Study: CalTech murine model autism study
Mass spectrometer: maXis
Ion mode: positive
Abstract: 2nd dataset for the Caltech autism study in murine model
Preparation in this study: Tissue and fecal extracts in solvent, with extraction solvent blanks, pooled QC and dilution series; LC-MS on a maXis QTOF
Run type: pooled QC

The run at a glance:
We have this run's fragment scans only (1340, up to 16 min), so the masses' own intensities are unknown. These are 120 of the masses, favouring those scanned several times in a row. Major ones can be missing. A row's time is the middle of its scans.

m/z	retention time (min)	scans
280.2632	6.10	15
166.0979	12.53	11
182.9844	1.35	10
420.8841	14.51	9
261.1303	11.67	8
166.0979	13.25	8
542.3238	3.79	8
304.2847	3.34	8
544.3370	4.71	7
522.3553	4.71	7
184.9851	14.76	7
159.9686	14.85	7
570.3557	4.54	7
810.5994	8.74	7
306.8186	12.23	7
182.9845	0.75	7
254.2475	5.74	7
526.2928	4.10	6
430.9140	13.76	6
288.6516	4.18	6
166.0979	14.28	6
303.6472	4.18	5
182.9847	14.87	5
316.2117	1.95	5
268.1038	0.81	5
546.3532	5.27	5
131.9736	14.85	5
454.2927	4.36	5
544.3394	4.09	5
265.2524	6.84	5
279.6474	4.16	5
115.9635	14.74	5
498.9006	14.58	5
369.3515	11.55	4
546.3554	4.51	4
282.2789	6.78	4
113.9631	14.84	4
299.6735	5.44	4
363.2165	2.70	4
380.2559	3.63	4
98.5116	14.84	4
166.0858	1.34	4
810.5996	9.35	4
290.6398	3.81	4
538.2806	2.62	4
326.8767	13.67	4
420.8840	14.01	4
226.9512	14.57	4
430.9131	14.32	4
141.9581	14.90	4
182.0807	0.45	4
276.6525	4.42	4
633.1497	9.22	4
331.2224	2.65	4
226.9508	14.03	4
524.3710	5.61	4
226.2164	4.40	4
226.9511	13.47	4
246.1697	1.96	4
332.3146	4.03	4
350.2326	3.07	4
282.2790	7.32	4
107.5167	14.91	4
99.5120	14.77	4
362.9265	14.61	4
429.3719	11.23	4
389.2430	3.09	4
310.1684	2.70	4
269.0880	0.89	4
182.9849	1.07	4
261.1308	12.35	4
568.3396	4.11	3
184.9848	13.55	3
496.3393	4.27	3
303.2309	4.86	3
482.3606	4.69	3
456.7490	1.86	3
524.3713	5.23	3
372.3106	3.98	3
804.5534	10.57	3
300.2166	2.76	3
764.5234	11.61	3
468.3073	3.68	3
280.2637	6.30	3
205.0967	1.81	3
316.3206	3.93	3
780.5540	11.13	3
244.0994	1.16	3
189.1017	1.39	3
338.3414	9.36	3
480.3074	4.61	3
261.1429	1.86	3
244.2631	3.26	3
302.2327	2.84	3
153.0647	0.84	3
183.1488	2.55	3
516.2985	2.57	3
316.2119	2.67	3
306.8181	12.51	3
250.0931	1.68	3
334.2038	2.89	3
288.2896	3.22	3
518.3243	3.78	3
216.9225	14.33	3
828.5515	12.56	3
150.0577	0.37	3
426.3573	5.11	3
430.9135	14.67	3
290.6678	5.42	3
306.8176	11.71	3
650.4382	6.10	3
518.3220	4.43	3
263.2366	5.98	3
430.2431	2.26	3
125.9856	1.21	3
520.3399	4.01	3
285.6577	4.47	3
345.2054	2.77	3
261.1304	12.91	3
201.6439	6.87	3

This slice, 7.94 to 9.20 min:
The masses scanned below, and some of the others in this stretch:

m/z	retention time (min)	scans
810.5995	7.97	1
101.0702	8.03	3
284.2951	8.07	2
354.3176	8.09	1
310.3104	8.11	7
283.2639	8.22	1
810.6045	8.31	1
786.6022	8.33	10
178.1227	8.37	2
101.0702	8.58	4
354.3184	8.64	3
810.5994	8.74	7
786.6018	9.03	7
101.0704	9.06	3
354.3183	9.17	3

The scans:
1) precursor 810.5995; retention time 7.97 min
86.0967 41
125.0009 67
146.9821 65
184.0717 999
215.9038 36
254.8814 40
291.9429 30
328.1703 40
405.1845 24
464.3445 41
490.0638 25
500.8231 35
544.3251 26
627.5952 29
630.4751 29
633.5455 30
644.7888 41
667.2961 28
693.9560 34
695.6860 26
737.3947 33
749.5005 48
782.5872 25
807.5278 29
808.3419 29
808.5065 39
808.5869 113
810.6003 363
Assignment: Likely the lipid PC 38:4 (C46H84NO8P, [M+H]+). Confidence 0.75.
Fragment ions: 810.6003 C46H85NO8P+ (precursor); 328.1703 C23H22NO+; 184.0717 C5H15NO4P+; 125.0009 C2H6O4P+; 86.0967 C5H12N+

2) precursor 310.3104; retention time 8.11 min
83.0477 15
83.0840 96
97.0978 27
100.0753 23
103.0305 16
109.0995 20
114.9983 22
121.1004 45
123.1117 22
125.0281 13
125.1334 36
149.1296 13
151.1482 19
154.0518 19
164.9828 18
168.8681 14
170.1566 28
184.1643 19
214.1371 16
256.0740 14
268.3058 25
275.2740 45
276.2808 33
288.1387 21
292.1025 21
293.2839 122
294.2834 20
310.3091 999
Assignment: Likely the lipid FA 20:1 amide (C20H39NO, [M+H]+).

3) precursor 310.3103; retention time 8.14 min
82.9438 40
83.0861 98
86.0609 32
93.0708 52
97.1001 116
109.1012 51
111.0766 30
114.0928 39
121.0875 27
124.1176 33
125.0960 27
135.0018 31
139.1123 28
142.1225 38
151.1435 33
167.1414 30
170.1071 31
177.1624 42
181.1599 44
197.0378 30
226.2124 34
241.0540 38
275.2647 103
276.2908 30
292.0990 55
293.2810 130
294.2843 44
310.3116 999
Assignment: A weak lead: FA 20:1 amide, C20H39NO, [M+H]+.

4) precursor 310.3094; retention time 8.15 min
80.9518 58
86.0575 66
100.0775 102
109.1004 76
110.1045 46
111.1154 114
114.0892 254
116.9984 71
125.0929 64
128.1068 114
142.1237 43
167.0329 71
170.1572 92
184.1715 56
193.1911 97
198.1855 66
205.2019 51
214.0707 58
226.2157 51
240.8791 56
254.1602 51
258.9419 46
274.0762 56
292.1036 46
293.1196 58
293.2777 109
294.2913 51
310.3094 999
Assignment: Tentative composition C20H40NO+.

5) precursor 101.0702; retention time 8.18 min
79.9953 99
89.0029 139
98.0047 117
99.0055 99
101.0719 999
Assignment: Tentative composition C4H9N2O+. A better scan would help confirm this.

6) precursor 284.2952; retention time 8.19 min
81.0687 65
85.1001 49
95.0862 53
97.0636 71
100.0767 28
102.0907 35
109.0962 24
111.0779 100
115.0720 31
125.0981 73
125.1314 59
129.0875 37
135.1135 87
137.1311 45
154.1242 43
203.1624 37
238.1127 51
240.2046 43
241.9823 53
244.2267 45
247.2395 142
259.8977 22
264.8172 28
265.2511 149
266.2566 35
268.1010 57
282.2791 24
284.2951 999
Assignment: Likely formula C18H37NO ([M+H]+, ion C18H38NO+).

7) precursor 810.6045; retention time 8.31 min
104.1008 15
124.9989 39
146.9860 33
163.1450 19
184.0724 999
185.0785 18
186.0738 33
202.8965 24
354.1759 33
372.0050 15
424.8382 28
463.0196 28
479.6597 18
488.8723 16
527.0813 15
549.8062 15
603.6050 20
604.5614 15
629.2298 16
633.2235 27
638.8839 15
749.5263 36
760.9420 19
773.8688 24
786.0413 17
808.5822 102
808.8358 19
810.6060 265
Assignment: Tentative composition C46H85NO8P+. Confidence 0.51.
Fragment ions: 810.6060 C46H85NO8P+ (precursor); 184.0724 C5H15NO4P+

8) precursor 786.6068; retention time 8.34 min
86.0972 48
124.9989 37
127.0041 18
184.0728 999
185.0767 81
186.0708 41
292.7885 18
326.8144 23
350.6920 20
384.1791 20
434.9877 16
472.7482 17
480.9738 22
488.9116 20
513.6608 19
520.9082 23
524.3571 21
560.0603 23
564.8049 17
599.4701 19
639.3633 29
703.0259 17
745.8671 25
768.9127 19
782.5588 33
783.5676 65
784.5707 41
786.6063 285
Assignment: Ion formula C44H85NO8P+; adduct and structure open. Confidence 0.92. Class: Glycerophospholipids. A better scan would help confirm this.
Fragment ions: 786.6063 C44H85NO8P+ (precursor); 184.0728 C5H15NO4P+; 86.0972 C5H12N+

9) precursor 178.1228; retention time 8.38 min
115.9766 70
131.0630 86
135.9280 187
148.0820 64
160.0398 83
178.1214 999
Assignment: Tentative composition C11H16NO+.

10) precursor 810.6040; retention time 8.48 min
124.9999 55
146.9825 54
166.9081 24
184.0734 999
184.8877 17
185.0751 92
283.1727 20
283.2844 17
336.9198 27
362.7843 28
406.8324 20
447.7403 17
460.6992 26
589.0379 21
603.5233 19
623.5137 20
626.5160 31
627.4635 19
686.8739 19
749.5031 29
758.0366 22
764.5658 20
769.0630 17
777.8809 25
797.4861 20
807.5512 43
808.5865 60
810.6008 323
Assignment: Tentative composition C46H85NO8P+. Confidence 0.51.
Fragment ions: 810.6008 C46H85NO8P+ (precursor); 184.0734 C5H15NO4P+; 124.9999 C2H6O4P+

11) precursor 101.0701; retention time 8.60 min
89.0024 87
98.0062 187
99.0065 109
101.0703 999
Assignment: Ion formula C4H9N2O+; adduct and structure open. A better scan would help confirm this.

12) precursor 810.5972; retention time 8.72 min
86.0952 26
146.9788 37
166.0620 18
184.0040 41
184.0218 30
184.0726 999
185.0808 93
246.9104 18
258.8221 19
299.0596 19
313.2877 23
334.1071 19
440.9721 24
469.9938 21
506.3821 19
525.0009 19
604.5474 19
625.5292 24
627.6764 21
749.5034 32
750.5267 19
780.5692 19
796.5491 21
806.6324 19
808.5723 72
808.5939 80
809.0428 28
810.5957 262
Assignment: Likely formula C46H84NO8P ([M+H]+, ion C46H85NO8P+). Confidence 0.89. Class: Glycerophospholipids.
Fragment ions: 810.5957 C46H85NO8P+ (precursor); 185.0808 C9H13O4+; 184.0726 C5H15NO4P+

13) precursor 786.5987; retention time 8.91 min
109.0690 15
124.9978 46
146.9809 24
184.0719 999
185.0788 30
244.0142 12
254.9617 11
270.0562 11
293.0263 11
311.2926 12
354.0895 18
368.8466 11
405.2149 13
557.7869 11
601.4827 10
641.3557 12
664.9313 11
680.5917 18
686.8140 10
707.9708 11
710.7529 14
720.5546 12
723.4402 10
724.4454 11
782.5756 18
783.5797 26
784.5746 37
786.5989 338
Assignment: Ion formula C44H85NO8P+; adduct and structure open. Confidence 1.00. Class: Glycerophospholipids.
Fragment ions: 786.5989 C44H85NO8P+ (precursor); 184.0719 C5H15NO4P+

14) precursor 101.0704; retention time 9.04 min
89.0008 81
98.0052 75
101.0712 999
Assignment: Tentative composition C4H9N2O+. A better scan would help confirm this.

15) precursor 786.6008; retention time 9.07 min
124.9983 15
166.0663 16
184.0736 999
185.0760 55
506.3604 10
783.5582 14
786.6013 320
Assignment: Lipid: PC 36:2 (C44H84NO8P, [M+H]+).
Fragment ions: 786.6013 C44H85NO8P+ (precursor); 184.0736 C5H15NO4P+

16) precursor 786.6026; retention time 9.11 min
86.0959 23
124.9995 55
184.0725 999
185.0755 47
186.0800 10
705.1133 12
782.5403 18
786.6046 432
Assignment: [M+H]+ of PC 36:2, C44H84NO8P (rule-based lipid annotation). Sum composition; the individual chains are not resolved.
Fragment ions: 786.6046 C44H85NO8P+ (precursor); 184.0725 C5H15NO4P+; 124.9995 C2H6O4P+

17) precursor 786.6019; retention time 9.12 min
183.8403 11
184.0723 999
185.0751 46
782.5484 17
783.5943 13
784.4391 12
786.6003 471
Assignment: Lipid: PC 36:2 (C44H84NO8P, [M+H]+).
Fragment ions: 786.6003 C44H85NO8P+ (precursor); 184.0723 C5H15NO4P+

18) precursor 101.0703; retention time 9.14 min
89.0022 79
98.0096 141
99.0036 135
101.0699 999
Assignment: Tentative composition C4H9N2O+. A better scan would help confirm this.

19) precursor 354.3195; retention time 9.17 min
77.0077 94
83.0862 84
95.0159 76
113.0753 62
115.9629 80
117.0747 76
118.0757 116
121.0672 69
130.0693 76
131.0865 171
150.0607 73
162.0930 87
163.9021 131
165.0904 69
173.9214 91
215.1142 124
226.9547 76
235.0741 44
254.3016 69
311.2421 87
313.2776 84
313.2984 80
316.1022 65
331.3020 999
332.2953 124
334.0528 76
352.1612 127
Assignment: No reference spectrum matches. No formula scored well. By mass alone: 131.0865 C10H11+, 83.0862 C6H11+.

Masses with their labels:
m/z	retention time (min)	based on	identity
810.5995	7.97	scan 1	likely PC 38:4, C46H84NO8P [M+H]+
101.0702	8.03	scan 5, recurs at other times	tentatively C4H9N2O+ (perhaps background, or a peak's tail)
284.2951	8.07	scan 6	probably C18H37NO [M+H]+
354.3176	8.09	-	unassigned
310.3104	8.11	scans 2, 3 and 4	likely FA 20:1 amide, C20H39NO [M+H]+
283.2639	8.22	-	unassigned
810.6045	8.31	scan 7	tentatively C46H85NO8P+
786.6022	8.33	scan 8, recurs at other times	probably C44H85NO8P+ (perhaps background, or a peak's tail)
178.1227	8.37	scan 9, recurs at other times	tentatively C11H16NO+ (perhaps background, or a peak's tail)
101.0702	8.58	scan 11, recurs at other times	probably C4H9N2O+ (perhaps background, or a peak's tail)
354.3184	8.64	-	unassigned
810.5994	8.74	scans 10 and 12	probably C46H84NO8P [M+H]+
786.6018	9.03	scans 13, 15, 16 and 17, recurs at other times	PC 36:2, C44H84NO8P [M+H]+ (perhaps background, or a peak's tail)
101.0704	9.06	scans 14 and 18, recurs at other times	tentatively C4H9N2O+ (perhaps background, or a peak's tail)
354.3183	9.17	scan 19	unassigned